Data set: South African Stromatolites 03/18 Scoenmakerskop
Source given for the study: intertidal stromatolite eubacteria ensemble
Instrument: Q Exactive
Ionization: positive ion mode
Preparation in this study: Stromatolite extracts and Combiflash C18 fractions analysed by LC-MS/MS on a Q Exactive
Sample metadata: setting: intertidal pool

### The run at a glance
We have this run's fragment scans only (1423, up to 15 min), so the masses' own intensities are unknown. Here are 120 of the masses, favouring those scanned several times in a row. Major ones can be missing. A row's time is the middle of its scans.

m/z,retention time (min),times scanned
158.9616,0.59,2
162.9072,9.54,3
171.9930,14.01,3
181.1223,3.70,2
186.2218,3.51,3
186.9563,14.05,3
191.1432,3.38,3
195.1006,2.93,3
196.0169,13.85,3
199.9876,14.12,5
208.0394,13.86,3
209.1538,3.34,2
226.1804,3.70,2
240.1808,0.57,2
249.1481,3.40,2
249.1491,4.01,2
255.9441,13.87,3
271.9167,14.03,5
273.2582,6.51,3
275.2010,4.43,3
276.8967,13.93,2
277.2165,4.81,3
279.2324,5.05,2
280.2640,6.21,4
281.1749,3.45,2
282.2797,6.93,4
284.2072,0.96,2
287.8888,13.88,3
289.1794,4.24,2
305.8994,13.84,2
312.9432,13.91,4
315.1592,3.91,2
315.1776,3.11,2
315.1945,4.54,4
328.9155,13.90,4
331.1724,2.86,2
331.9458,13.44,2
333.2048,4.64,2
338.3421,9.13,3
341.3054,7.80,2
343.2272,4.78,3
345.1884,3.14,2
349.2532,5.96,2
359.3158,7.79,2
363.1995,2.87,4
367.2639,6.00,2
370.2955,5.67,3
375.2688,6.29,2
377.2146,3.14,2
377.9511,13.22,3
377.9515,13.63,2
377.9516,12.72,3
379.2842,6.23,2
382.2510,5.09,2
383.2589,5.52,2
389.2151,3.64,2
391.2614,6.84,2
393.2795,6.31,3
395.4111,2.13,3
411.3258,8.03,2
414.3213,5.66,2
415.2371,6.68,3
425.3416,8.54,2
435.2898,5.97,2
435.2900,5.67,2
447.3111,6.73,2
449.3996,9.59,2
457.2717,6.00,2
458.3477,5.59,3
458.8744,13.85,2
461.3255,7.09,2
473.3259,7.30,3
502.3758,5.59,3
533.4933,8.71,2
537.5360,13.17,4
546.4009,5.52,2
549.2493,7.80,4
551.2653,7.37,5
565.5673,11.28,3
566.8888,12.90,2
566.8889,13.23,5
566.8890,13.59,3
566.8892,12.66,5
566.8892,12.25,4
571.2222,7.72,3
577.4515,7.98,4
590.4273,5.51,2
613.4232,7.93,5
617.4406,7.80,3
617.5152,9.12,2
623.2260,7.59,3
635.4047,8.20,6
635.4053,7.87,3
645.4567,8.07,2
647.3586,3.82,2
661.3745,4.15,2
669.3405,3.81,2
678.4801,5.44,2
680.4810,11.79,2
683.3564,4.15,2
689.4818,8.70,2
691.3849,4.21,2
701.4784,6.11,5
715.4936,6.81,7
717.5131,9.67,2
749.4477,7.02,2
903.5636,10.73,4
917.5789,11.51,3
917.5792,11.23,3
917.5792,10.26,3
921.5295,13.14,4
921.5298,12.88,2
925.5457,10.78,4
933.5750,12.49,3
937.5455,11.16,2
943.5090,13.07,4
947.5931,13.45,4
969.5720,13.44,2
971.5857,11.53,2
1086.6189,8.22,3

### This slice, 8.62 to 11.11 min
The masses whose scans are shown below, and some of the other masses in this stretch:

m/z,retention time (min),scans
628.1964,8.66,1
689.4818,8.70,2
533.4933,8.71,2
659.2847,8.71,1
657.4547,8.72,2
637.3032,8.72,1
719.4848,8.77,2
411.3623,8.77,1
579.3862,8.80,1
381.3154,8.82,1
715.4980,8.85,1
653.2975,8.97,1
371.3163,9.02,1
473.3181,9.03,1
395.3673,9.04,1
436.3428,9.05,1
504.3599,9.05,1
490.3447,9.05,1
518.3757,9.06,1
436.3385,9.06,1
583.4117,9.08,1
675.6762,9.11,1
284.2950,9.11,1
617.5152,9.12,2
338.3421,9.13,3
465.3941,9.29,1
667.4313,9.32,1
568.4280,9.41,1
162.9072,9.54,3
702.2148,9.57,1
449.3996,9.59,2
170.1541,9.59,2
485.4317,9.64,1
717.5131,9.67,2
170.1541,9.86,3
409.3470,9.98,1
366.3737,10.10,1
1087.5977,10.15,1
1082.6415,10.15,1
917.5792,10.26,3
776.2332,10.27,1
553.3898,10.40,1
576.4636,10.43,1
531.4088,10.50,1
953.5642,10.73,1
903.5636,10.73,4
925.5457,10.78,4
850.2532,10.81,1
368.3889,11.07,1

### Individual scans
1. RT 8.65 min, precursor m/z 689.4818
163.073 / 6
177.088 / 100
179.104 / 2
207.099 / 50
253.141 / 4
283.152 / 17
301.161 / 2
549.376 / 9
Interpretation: No confident match or formula.

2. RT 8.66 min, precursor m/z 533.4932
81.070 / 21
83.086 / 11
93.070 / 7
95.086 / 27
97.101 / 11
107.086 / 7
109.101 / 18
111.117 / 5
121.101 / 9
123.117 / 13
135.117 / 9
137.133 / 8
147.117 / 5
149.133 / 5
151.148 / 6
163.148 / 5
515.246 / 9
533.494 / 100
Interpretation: Tentative composition C35H65O3+.
Peak assignments:
- 533.494: C35H65O3+ (precursor)
- 163.148: C12H19+
- 151.148: C11H19+
- 149.133: C11H17+
- 147.117: C11H15+
- 137.133: C10H17+
- 135.117: C10H15+
- 123.117: C9H15+
- 121.101: C9H13+
- 111.117: C8H15+
- 109.101: C8H13+
- 107.086: C8H11+
- 97.101: C7H13+
- 95.086: C7H11+
- 93.070: C7H9+
- 83.086: C6H11+
- 81.070: C6H9+

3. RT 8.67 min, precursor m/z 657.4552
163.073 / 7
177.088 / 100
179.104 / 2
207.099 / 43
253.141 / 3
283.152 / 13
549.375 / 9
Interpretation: Unknown.

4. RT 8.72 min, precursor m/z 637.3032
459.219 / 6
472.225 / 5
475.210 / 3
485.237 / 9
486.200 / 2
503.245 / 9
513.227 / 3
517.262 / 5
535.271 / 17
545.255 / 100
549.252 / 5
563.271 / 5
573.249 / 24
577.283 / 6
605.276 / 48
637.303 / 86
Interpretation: C37H41N4O6+; most likely C37H40N4O6 as [M+H]+. No structure assigned. Likely class: Tetrapyrroles and derivatives.
Ranked candidates for C37H40N4O6 [M+H]+:
- C=Cc1c(C)c2cc3nc(c(CC(=O)OC)c4nc(cc5[nH]c(cc1[nH]2)c(C)c5CC)C(C)=C4C(=O)OC)C(=CCC(=O)OC)C3C: 26%
- C=Cc1c(C)c2cc3nc(c(CCC(=O)OC)c4nc(cc5[nH]c(cc1[nH]2)c(C)c5CC)C(C)=C4C(=O)OC)C(CCC(=O)O)=C3C: 3%
- not listed: 71%
Peak assignments:
- 637.303: C37H41N4O6+ (precursor)
- 605.276: C36H37N4O5+ loss of CH4O
- 573.249: C35H33N4O4+
- 549.252: C33H33N4O4+ loss of C4H8O2
- 545.255: C34H33N4O3+ loss of C3H8O3
- 535.271: C33H35N4O3+

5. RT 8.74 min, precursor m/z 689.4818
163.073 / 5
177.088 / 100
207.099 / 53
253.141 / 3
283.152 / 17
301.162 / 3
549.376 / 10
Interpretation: Not annotated.

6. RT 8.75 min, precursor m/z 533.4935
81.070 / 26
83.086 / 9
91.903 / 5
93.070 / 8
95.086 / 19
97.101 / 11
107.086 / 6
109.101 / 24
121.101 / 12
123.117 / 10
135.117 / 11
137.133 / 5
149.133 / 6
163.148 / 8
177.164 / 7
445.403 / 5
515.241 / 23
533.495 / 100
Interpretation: Tentative composition C35H65O3+.
Peak assignments:
- 533.495: C35H65O3+ (precursor)
- 445.403: C30H53O2+ loss of C5H12O
- 177.164: C13H21+
- 163.148: C12H19+
- 149.133: C11H17+
- 137.133: C10H17+
- 135.117: C10H15+
- 123.117: C9H15+
- 121.101: C9H13+
- 109.101: C8H13+
- 107.086: C8H11+
- 97.101: C7H13+
- 95.086: C7H11+
- 93.070: C7H9+
- 83.086: C6H11+
- 81.070: C6H9+

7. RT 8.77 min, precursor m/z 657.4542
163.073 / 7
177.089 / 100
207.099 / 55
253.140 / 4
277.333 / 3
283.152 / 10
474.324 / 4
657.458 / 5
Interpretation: Not annotated.

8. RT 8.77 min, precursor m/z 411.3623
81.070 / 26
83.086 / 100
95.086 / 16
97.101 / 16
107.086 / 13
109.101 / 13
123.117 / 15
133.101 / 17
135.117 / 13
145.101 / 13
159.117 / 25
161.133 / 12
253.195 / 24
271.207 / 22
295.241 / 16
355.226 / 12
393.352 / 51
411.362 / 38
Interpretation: The ion is C29H47O+. Likely class: Steroids and steroid derivatives.
Peak assignments:
- 411.362: C29H47O+ (precursor)
- 393.352: C29H45+ loss of H2O
- 271.207: C19H27O+
- 253.195: C19H25+
- 161.133: C12H17+
- 159.117: C12H15+
- 145.101: C11H13+
- 135.117: C10H15+
- 133.101: C10H13+
- 123.117: C9H15+
- 109.101: C8H13+
- 107.086: C8H11+
- 97.101: C7H13+
- 95.086: C7H11+
- 83.086: C6H11+
- 81.070: C6H9+

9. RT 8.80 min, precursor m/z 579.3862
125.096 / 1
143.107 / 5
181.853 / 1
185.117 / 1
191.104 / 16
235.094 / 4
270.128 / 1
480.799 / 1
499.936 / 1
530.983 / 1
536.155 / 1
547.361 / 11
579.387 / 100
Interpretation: Neutral losses: CH4O to 547.361. Small ions: 143.107 C8H15O2+, 125.096 C8H13O+.

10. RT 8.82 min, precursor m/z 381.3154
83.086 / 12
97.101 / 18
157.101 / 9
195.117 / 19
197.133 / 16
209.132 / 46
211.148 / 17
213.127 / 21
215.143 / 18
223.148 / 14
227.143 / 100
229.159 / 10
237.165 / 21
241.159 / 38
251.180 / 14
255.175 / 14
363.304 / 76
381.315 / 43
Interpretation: The ion is C27H41O+.
Peak assignments:
- 381.315: C27H41O+ (precursor)
- 363.304: C27H39+ loss of H2O
- 255.175: C18H23O+
- 251.180: C19H23+
- 241.159: C17H21O+
- 237.165: C18H21+
- 229.159: C16H21O+
- 227.143: C16H19O+
- 223.148: C17H19+
- 215.143: C15H19O+
- 213.127: C15H17O+
- 211.148: C16H19+
- 209.132: C16H17+
- 197.133: C15H17+
- 195.117: C15H15+
- 157.101: C12H13+
- 97.101: C7H13+
- 83.086: C6H11+

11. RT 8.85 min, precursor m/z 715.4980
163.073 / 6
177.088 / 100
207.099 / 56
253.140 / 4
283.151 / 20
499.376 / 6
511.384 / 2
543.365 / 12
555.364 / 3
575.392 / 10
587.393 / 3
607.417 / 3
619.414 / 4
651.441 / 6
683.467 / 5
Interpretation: No confident match or formula.

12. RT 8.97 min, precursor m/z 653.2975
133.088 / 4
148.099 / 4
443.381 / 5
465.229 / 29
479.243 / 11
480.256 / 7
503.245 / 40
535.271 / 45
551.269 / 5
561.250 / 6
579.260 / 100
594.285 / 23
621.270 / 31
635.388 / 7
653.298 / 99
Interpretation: C37H41N4O7+; most likely C37H40N4O7 as [M+H]+. No structure assigned. Likely class: Tetrapyrroles and derivatives.
Ranked candidates for C37H40N4O7 [M+H]+:
- C=Cc1c(C)c2cc3nc(c4c5nc(cc6[nH]c(cc1[nH]2)c(C)c6CC)C(C)=C5C(=O)OC4(OC)C(=O)OC)C(CCC(=O)OC)C3C: 22%
- C=Cc1c2[nH]c(c1C)C=C1N=C(C(=C(O)C(=O)OC)C3=NC(=CC4=NC(=C2)C(C)=C4CC)C(C)=C3C(=O)OC)C(CCC(=O)OC)C1C: 22%
- CCC1=C(C=O)c2cc3[nH]c(cc4nc(c5c6[nH]c(cc1n2)c(C)c6C(=O)C5(OC)C(=O)OC)C(CCC(=O)OC)C4C)c(C)c3CC (in silico): 3%
- not listed: 53%
Peak assignments:
- 653.298: C37H41N4O7+ (precursor)
- 621.270: C36H37N4O6+ loss of CH4O
- 579.260: C34H35N4O5+ loss of C3H6O2
- 561.250: C34H33N4O4+ loss of C3H8O3
- 480.256: C32H34NO3+

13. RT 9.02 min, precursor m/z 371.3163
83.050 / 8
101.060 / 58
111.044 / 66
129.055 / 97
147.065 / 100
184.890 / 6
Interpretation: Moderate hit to Di(2-ethylhexyl) adipate, C(C)CCC(CC)COC(=O)CCCCC(=O)OCC(CC)CCCC; C22H42O4 as [M+H]+. The formula is firmer than the structure.
Peak assignments:
- 147.065: C6H11O4+
- 129.055: C6H9O3+
- 111.044: C6H7O2+
- 101.060: C5H9O2+
- 83.050: C5H7O+

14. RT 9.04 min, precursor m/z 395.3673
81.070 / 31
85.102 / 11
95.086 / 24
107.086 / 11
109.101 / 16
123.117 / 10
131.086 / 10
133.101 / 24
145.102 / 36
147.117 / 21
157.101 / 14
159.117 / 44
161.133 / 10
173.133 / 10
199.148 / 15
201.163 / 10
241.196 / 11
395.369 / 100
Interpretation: Tentative composition C29H47+. Likely class: Steroids and steroid derivatives.
Ranked candidates:
- Ikshusterol, CCC(CCC(C)C1CCC2C3C(O)C=C4CC(O)CCC4(C)C3CCC12C)C(C)C as [M+H-2H2O]+: 19%
- Stigmast-4-ene-3,6-diol, CCC(CCC(C)C1CCC2C3CC(O)C4=CC(O)CCC4(C)C3CCC12C)C(C)C as [M+H-2H2O]+: 4%
- CCC(CCC(C)C1CCC2C3C=CC4=CC=CCC4(C)C3CCC12C)C(C)C as [M+H]+: 4%
- not listed: 73%
Peak assignments:
- 395.369: C29H47+ (precursor)
- 241.196: C18H25+
- 201.163: C15H21+
- 199.148: C15H19+
- 173.133: C13H17+
- 161.133: C12H17+
- 159.117: C12H15+
- 157.101: C12H13+
- 147.117: C11H15+
- 145.102: C11H13+
- 133.101: C10H13+
- 131.086: C10H11+
- 123.117: C9H15+
- 109.101: C8H13+
- 107.086: C8H11+
- 95.086: C7H11+
- 85.102: C6H13+
- 81.070: C6H9+

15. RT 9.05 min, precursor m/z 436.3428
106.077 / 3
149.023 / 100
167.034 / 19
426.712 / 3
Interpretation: The ion is C26H46NO4+. Likely class: Benzene and substituted derivatives.
Peak assignments:
- 167.034: C8H7O4+
- 149.023: C8H5O3+

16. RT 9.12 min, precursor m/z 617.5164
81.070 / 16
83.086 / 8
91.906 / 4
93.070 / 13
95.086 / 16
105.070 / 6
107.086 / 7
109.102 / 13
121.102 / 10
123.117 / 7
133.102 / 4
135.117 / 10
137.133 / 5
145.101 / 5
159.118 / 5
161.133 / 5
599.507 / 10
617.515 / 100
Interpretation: Tentative composition C39H69O5+.
Peak assignments:
- 617.515: C39H69O5+ (precursor)
- 599.507: C39H67O4+ loss of H2O
- 161.133: C12H17+
- 145.101: C11H13+
- 137.133: C10H17+
- 135.117: C10H15+
- 133.102: C10H13+
- 123.117: C9H15+
- 121.102: C9H13+
- 109.102: C8H13+
- 107.086: C8H11+
- 105.070: C8H9+
- 95.086: C7H11+
- 93.070: C7H9+
- 83.086: C6H11+
- 81.070: C6H9+

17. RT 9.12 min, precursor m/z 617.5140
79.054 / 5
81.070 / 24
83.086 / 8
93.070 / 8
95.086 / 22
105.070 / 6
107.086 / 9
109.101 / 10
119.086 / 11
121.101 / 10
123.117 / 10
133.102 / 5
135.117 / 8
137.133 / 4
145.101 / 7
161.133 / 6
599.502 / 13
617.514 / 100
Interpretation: Tentative composition C39H69O5+.
Peak assignments:
- 617.514: C39H69O5+ (precursor)
- 161.133: C12H17+
- 145.101: C11H13+
- 137.133: C10H17+
- 135.117: C10H15+
- 133.102: C10H13+
- 123.117: C9H15+
- 121.101: C9H13+
- 119.086: C9H11+
- 109.101: C8H13+
- 107.086: C8H11+
- 105.070: C8H9+
- 95.086: C7H11+
- 93.070: C7H9+
- 83.086: C6H11+
- 81.070: C6H9+
- 79.054: C6H7+

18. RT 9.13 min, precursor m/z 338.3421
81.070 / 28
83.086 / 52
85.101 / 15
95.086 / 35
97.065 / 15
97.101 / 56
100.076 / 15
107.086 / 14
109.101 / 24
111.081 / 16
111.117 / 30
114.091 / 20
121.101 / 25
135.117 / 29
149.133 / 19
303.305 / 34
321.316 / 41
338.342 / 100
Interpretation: The ion is C22H44NO+. Likely class: Fatty Acyls. Possibly formed in the source.
Peak assignments:
- 338.342: C22H44NO+ (precursor)
- 321.316: C22H41O+ loss of NH3
- 303.305: C22H39+ loss of H2O + NH3
- 149.133: C11H17+
- 135.117: C10H15+
- 121.101: C9H13+
- 114.091: C6H12NO+
- 111.117: C8H15+
- 111.081: C7H11O+
- 109.101: C8H13+
- 107.086: C8H11+
- 100.076: C5H10NO+
- 97.101: C7H13+
- 97.065: C6H9O+
- 95.086: C7H11+
- 85.101: C6H13+
- 83.086: C6H11+
- 81.070: C6H9+

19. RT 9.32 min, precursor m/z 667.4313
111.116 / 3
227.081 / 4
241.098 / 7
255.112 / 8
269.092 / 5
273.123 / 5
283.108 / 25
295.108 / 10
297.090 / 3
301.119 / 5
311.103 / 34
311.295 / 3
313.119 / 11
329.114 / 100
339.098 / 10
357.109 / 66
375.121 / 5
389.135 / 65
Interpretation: Ranked ion formulas (unconfirmed): C39H59N2O7+ 0.10.

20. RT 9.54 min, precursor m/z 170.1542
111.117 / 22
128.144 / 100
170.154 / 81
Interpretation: C10H20NO+; most likely C10H19NO as [M+H]+. No structure assigned.
Peak assignments:
- 170.154: C10H20NO+ (precursor)
- 128.144: C8H18N+ loss of C2H2O
- 111.117: C8H15+ loss of C2H5NO

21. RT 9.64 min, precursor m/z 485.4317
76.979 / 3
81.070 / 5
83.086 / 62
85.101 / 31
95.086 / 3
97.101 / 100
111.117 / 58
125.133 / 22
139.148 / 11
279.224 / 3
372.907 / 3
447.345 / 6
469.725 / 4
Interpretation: Small ions: 139.148 C10H19+, 125.133 C9H17+, 111.117 C8H15+, 97.101 C7H13+, 85.101 C6H13+, 83.086 C6H11+.

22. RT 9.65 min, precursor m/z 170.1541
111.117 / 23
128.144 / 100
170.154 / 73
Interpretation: C10H20NO+; most likely C10H19NO as [M+H]+. No structure assigned.
Peak assignments:
- 170.154: C10H20NO+ (precursor)
- 128.144: C8H18N+ loss of C2H2O
- 111.117: C8H15+ loss of C2H5NO

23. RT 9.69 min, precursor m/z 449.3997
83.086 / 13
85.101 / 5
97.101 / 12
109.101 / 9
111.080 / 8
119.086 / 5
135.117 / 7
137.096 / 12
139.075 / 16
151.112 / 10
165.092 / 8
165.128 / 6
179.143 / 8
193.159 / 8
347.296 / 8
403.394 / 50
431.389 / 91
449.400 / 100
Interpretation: The ion is C29H53O3+.
Peak assignments:
- 449.400: C29H53O3+ (precursor)
- 431.389: C29H51O2+ loss of H2O
- 403.394: C28H51O+ loss of CH2O2
- 347.296: C23H39O2+
- 193.159: C13H21O+
- 179.143: C12H19O+
- 165.128: C11H17O+
- 165.092: C10H13O2+
- 151.112: C10H15O+
- 139.075: C8H11O2+
- 137.096: C9H13O+
- 135.117: C10H15+
- 119.086: C9H11+
- 111.080: C7H11O+
- 109.101: C8H13+
- 97.101: C7H13+
- 85.101: C6H13+
- 83.086: C6H11+

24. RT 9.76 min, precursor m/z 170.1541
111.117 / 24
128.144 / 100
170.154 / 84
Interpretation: C10H20NO+; most likely C10H19NO as [M+H]+. No structure assigned.
Peak assignments:
- 170.154: C10H20NO+ (precursor)
- 128.144: C8H18N+ loss of C2H2O
- 111.117: C8H15+ loss of C2H5NO

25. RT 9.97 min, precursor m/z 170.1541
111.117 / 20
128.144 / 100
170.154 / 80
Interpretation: C10H20NO+; most likely C10H19NO as [M+H]+. No structure assigned.
Peak assignments:
- 170.154: C10H20NO+ (precursor)
- 128.144: C8H18N+ loss of C2H2O
- 111.117: C8H15+ loss of C2H5NO

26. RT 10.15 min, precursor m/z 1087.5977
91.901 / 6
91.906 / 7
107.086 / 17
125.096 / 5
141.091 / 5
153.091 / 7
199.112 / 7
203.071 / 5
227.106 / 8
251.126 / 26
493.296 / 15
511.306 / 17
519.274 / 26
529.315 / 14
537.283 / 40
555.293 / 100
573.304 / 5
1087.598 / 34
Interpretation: Small ions: 141.091 C8H13O2+, 125.096 C8H13O+, 107.086 C8H11+.

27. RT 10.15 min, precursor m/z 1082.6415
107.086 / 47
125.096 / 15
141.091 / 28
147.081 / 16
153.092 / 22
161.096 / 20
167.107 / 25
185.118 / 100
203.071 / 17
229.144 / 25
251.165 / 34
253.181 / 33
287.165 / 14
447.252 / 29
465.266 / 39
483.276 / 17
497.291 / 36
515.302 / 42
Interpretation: Small ions: 167.107 C10H15O2+, 153.092 C9H13O2+, 125.096 C8H13O+, 107.086 C8H11+.

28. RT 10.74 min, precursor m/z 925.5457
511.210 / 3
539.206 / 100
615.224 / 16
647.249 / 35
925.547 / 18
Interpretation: Tentative composition C55H74N4NaO7+. This ion alone may not settle the call.

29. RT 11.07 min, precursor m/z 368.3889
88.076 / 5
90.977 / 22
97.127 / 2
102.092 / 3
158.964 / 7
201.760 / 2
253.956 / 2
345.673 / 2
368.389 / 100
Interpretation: Tentative composition C24H50NO+.

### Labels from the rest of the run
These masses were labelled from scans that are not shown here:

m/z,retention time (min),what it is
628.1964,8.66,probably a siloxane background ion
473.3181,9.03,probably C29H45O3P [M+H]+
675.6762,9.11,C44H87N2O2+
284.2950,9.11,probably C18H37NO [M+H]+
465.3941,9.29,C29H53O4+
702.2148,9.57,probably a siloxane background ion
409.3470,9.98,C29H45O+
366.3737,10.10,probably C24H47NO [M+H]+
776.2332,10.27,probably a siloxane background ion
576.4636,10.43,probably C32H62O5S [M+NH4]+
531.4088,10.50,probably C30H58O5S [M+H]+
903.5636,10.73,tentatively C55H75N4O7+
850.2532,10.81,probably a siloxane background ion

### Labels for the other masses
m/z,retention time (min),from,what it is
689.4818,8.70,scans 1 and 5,unknown
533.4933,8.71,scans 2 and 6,tentatively C35H65O3+
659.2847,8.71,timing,probably [M+Na]+ of the molecule that gives 637.3032 (C37H40N4O6)
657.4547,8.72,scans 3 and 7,unknown
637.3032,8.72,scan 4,probably C37H40N4O6 [M+H]+
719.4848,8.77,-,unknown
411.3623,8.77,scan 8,C29H47O+
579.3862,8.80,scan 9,unknown
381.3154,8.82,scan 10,C27H41O+
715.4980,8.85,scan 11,unknown
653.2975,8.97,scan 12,probably C37H40N4O7 [M+H]+
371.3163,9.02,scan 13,"tentatively Di(2-ethylhexyl) adipate or an isomer, C22H42O4 [M+H]+, usually a lab contaminant"
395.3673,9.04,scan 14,tentatively C29H47+
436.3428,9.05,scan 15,C26H46NO4+
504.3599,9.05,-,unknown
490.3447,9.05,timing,probably [M+NH4]+ of the molecule that gives 473.3181 (C29H45O3P)
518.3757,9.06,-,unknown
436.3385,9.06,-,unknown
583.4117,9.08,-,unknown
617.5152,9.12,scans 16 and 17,tentatively C39H69O5+
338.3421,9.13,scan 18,C22H44NO+
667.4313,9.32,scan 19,unknown
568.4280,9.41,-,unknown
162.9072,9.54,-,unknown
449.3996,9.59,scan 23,C29H53O3+
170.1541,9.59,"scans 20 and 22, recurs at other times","probably C10H19NO [M+H]+ (perhaps background, or a peak's tail)"
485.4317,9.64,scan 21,unknown
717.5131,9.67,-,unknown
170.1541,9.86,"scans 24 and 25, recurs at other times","probably C10H19NO [M+H]+ (perhaps background, or a peak's tail)"
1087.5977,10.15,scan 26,unknown
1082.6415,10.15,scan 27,unknown
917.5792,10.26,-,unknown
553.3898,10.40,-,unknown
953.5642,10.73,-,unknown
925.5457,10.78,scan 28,tentatively C55H74N4NaO7+
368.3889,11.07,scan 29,tentatively C24H50NO+

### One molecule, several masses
- At 8.72 min, 2 masses probably come from one molecule, C37H40N4O6: 637.3032 [M+H]+ and 659.2847 [M+Na]+.
- At 9.03 min, 2 masses probably come from one molecule, C29H45O3P: 473.3181 [M+H]+ and 490.3447 [M+NH4]+.